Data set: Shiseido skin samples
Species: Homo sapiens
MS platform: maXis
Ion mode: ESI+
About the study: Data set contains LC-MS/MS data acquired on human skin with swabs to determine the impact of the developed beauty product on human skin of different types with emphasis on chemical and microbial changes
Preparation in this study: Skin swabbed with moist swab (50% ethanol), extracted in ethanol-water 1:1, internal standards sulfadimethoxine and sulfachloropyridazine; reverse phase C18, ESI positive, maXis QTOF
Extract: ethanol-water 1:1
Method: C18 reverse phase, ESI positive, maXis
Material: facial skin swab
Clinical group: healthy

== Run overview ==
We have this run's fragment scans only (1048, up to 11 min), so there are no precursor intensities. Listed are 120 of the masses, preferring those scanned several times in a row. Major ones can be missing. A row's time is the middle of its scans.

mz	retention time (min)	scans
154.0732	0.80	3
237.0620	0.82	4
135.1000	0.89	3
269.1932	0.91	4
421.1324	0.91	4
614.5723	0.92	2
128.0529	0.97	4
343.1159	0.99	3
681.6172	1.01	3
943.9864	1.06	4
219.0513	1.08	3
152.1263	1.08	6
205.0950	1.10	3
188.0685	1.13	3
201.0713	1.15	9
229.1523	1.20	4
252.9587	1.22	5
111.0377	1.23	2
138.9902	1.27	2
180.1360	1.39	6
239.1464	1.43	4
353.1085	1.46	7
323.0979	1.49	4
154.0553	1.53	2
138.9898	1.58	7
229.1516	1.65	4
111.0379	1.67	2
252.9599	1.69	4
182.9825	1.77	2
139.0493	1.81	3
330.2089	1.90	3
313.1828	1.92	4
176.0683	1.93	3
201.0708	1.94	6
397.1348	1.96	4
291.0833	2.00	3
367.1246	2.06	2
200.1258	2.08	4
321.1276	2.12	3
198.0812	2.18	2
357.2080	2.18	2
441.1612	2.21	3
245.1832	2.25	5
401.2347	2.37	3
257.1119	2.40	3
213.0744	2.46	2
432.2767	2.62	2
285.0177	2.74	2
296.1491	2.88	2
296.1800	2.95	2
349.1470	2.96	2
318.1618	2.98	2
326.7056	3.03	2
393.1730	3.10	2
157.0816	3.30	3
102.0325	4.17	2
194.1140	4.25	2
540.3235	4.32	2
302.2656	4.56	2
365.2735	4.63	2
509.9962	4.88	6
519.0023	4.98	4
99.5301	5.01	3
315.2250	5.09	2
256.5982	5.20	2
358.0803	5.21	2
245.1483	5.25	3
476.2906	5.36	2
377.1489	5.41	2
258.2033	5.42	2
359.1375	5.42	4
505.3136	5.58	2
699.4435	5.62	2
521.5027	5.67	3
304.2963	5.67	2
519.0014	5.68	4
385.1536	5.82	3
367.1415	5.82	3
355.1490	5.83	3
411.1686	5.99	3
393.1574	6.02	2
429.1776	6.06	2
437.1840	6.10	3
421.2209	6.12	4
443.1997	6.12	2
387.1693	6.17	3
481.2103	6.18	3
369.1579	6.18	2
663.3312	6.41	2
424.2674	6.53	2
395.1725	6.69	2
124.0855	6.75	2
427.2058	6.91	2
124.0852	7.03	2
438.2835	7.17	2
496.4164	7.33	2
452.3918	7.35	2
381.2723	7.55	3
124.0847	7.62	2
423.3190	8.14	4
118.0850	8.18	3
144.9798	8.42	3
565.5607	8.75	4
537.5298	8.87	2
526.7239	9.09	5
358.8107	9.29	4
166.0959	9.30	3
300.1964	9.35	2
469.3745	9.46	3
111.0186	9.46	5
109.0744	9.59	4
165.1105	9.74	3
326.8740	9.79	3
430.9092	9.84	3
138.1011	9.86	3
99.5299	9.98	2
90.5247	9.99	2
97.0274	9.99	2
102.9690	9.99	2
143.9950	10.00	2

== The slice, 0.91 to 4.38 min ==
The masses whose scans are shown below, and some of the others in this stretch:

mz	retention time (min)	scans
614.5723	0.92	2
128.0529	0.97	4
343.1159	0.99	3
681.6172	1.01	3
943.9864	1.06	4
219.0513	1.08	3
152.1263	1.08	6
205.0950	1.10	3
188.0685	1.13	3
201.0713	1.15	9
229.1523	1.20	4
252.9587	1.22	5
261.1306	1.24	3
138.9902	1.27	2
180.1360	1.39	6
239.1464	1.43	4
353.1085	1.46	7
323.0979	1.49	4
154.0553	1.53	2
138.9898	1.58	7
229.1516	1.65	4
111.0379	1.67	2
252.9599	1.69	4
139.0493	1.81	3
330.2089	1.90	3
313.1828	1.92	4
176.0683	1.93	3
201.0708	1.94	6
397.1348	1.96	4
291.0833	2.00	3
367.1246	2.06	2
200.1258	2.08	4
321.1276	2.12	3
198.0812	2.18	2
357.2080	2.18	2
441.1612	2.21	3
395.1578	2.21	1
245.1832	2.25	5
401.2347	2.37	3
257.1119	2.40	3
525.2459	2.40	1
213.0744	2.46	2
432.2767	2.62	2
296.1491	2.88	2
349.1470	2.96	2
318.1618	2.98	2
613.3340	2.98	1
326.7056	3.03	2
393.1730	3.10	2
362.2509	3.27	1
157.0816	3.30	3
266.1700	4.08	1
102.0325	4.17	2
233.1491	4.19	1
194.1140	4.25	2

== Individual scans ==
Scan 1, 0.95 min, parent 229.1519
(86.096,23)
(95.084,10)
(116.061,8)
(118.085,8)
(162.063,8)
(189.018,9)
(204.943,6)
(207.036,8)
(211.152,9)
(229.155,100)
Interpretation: Ion formula probably C11H21N2O3+. This scan alone may not settle the call.

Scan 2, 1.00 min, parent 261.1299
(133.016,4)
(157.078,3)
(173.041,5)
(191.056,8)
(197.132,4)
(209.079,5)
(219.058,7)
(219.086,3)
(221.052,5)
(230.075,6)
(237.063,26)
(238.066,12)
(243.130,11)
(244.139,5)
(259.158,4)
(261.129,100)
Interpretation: Ion formula probably C10H22NaO6+. Another ion of the same compound would help confirm this.

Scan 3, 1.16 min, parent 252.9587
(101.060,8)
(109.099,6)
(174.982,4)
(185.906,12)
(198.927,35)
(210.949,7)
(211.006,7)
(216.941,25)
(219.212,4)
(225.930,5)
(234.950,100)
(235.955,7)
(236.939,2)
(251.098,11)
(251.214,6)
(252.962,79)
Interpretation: Likely inorganic or metal-containing ion. Estimated probability 0.80.

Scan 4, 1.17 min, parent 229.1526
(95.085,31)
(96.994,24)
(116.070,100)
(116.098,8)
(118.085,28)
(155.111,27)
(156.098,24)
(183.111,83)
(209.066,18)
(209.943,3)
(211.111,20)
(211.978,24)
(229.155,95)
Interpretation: C11H21N2O3+; most likely C11H20N2O3 as [M+H]+. No structure assigned. Estimated probability 0.84. Class: Carboxylic acids and derivatives. This scan alone may not settle the call.
Peak assignments: 229.155 C11H21N2O3+ (precursor) | 183.111 C9H15N2O2+ loss of C2H6O | 118.085 C5H12NO2+ | 116.070 C5H10NO2+ | 96.994 C4HO3+ | 95.085 C7H11+

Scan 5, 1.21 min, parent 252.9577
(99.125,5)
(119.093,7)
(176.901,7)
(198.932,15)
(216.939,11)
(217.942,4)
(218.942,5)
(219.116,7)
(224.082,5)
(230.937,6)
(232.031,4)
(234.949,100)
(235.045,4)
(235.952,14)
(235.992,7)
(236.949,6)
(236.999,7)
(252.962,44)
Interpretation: Likely inorganic or metal-containing ion. Estimated probability 0.80.

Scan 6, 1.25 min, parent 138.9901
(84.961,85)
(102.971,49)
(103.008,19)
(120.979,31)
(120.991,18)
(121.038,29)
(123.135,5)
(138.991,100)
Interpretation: Likely inorganic or metal-containing ion. Estimated probability 0.80.

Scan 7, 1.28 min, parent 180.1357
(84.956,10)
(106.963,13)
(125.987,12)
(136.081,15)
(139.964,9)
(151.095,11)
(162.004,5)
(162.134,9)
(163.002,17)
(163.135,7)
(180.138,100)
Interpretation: Ion formula probably C9H19NNaO+. Another ion of the same compound would help confirm this.

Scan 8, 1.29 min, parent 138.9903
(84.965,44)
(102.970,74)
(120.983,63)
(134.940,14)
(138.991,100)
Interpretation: Likely inorganic or metal-containing ion. Estimated probability 0.80.

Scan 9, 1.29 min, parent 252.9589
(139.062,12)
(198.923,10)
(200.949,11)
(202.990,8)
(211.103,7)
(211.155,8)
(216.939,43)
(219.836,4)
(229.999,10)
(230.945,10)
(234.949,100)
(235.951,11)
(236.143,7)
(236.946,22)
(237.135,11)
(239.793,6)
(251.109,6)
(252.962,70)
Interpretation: Likely inorganic or metal-containing ion. This scan alone may not settle the call. Estimated probability 0.76.

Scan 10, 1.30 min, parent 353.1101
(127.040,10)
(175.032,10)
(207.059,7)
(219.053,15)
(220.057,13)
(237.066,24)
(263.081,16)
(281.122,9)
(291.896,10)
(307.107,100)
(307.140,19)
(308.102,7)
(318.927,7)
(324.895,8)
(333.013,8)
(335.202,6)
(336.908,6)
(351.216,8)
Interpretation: Ion formula probably C19H17N2O5+. This scan alone may not settle the call. Estimated probability 0.78.
Peak assignments: 307.107 C18H15N2O3+ loss of CH2O2 | 263.081 C16H11N2O2+ loss of C3H6O3 | 237.066 C14H9N2O2+ | 127.040 C6H7O3+

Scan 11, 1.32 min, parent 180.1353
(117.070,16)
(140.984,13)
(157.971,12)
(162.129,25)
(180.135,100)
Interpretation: Ion formula probably C9H19NNaO+. Another ion of the same compound would help confirm this.

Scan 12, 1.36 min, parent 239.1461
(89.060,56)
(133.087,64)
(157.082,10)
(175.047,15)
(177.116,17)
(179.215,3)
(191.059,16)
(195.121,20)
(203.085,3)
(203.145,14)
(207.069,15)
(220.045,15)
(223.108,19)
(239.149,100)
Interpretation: Likely pentaethylene glycol, OCCOCCOCCOCCOCCO (C10H22O6, [M+H]+). Estimated probability 0.80. Class: Organooxygen compounds. This scan alone may not settle the call.
Ranked candidates for C10H22O6 [M+H]+: 0.80 pentaethylene glycol, OCCOCCOCCOCCOCCO | 0.20 not listed
Peak assignments: 239.149 C10H23O6+ (precursor) | 195.121 C8H19O5+ loss of C2H4O | 133.087 C6H13O3+ (piece *CCOCCOCCO) | 89.060 C4H9O2+ (piece *CCOCCO)

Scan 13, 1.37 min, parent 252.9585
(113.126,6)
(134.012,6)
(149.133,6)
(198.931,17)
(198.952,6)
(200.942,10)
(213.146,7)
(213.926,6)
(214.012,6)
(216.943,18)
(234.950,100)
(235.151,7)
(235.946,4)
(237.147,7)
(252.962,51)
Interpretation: Likely inorganic or metal-containing ion. Estimated probability 0.80.

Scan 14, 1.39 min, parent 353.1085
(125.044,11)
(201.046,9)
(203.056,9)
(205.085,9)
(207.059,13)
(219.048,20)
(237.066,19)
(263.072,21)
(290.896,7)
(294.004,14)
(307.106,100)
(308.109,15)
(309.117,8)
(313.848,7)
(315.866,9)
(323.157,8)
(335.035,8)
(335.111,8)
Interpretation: Formula candidates: C17H22ClN2O2S+ 0.39. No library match.

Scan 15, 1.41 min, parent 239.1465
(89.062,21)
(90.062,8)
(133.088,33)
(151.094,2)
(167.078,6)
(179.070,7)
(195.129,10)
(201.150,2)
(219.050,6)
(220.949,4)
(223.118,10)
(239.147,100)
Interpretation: Ion formula C10H23O6+; adduct and structure open. This scan alone may not settle the call.

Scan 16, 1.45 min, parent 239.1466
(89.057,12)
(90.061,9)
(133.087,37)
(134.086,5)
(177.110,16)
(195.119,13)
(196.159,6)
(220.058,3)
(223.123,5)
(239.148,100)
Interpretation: Likely pentaethylene glycol, OCCOCCOCCOCCOCCO (C10H22O6, [M+H]+). Estimated probability 0.77. Class: Organooxygen compounds. This scan alone may not settle the call.
Ranked candidates for C10H22O6 [M+H]+: 0.77 pentaethylene glycol, OCCOCCOCCOCCOCCO | 0.23 not listed
Peak assignments: 239.148 C10H23O6+ (precursor) | 177.110 C8H17O4+ (piece *CCOCCOCCOCCO) | 133.087 C6H13O3+ (piece *CCOCCOCCO)

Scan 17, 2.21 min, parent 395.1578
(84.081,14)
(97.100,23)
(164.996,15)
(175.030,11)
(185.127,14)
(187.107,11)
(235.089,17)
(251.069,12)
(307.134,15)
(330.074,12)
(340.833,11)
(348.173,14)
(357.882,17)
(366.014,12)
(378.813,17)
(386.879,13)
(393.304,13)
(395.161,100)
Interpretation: By mass alone: 97.100 C7H13+, 84.081 C5H10N+. No formula scored well. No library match.

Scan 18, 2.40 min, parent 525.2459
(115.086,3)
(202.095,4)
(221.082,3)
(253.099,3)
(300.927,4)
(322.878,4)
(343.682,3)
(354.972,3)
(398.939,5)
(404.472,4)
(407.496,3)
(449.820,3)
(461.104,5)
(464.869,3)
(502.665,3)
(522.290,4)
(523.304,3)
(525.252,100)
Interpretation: By mass alone: 115.086 C5H11N2O+. No formula scored well. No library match.

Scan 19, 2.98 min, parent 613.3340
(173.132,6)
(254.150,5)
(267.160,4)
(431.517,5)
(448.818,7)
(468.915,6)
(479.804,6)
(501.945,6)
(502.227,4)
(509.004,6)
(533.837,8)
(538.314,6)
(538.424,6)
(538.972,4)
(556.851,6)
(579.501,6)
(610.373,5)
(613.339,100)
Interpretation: Ion formula probably C26H54NaO14+. Another ion of the same compound would help confirm this.

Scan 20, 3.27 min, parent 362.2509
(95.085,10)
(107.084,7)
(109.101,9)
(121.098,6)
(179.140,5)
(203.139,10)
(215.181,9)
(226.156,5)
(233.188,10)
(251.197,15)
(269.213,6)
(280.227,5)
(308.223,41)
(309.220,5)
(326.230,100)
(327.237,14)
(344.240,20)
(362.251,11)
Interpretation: C18H36NO6+; most likely C18H35NO6 as [M+H]+. No structure assigned. This scan alone may not settle the call. Estimated probability 0.74.
Ranked candidates for C18H35NO6 [M+H]+: 0.12 O=C(O)CNC(=O)CCCCCCCC(O)C(O)CCCCCCO (in silico) | 0.88 not listed
Peak assignments: 362.251 C18H36NO6+ (precursor) | 344.240 C18H34NO5+ loss of H2O | 326.230 C18H32NO4+ loss of 2 H2O | 308.223 C18H30NO3+ loss of 3 H2O | 280.227 C17H30NO2+ | 269.213 C16H29O3+ loss of C2H7NO3 | 233.188 C16H25O+ | 215.181 C16H23+ | 109.101 C8H13+ | 107.084 C8H11+ | 95.085 C7H11+

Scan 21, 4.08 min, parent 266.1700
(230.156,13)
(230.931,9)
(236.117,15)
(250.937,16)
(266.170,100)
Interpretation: Ion formula C13H25NNaO3+; adduct and structure open. Another ion of the same compound would help confirm this.

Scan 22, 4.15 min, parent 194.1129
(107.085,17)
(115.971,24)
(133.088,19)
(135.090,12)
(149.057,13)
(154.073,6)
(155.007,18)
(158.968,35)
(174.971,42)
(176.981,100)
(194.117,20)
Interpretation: Likely inorganic or metal-containing ion. Estimated probability 0.80.

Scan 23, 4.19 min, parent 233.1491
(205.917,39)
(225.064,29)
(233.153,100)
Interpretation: Ion formula probably C13H22NaO2+. Another ion of the same compound would help confirm this.

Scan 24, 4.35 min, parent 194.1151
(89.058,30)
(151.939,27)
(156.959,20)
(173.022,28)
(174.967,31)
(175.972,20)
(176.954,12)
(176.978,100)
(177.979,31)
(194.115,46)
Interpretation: Likely inorganic or metal-containing ion. This scan alone may not settle the call. Estimated probability 0.66.

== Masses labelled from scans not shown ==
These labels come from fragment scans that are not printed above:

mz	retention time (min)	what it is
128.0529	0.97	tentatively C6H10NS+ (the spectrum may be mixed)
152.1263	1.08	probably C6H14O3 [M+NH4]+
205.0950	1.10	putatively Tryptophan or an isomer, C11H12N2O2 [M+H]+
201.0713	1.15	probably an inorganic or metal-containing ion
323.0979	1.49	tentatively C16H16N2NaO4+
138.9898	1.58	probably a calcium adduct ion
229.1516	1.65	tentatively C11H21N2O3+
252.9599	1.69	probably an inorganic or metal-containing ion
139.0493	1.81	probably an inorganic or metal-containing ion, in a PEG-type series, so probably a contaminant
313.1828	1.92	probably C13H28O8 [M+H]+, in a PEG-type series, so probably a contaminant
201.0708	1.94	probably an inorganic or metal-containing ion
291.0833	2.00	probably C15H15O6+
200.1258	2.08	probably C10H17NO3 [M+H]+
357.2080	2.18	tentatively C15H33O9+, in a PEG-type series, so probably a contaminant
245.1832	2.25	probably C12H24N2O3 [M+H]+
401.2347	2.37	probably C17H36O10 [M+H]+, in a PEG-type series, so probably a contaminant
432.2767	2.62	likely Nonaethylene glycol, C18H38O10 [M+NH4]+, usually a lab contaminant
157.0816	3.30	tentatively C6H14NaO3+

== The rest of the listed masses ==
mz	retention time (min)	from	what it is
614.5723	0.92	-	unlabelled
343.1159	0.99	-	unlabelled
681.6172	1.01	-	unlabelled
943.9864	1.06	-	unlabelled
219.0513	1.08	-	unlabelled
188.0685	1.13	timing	probably [M+H-NH3]+ of the molecule that gives 205.0950 (putatively Tryptophan or an isomer)
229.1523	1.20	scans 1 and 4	probably C11H20N2O3 [M+H]+
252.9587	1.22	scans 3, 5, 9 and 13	probably an inorganic or metal-containing ion
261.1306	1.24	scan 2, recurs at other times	tentatively C10H22NaO6+ (perhaps background, or a peak's tail)
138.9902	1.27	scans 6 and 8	probably an inorganic or metal-containing ion
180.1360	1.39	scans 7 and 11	tentatively C9H19NNaO+
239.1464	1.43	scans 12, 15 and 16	likely pentaethylene glycol, C10H22O6 [M+H]+, usually a lab contaminant
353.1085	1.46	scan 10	tentatively C19H17N2O5+
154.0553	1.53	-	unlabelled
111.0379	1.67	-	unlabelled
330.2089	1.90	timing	probably [M+NH4]+ of the molecule that gives 313.1828 (C13H28O8), in a PEG-type series, so probably a contaminant
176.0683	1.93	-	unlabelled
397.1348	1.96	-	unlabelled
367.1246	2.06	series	likely an ethoxylated polymer, one of a series 44.026 Da apart in neutral mass
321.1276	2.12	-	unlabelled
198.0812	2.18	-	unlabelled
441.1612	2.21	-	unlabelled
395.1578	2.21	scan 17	unlabelled
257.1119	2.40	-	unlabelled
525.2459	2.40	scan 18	unlabelled
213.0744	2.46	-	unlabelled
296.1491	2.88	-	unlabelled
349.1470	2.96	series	likely an ethoxylated polymer, one of a series 44.026 Da apart in neutral mass
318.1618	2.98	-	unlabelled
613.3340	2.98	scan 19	tentatively C26H54NaO14+
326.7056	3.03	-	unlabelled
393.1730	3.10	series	likely an ethoxylated polymer, one of a series 44.026 Da apart in neutral mass
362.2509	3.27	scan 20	probably C18H35NO6 [M+H]+
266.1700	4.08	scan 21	probably C13H25NNaO3+
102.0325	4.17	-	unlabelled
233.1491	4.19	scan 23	tentatively C13H22NaO2+
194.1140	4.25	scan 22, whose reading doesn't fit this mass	unlabelled

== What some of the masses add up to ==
- At 1.10 min, 2 masses probably come from one molecule, putatively Tryptophan or an isomer (C11H12N2O2): 205.0950 [M+H]+ and 188.0685 [M+H-NH3]+.
- At 1.92 min, 2 masses probably come from one molecule, C13H28O8, in a PEG-type series, so probably a contaminant: 313.1828 [M+H]+ and 330.2089 [M+NH4]+.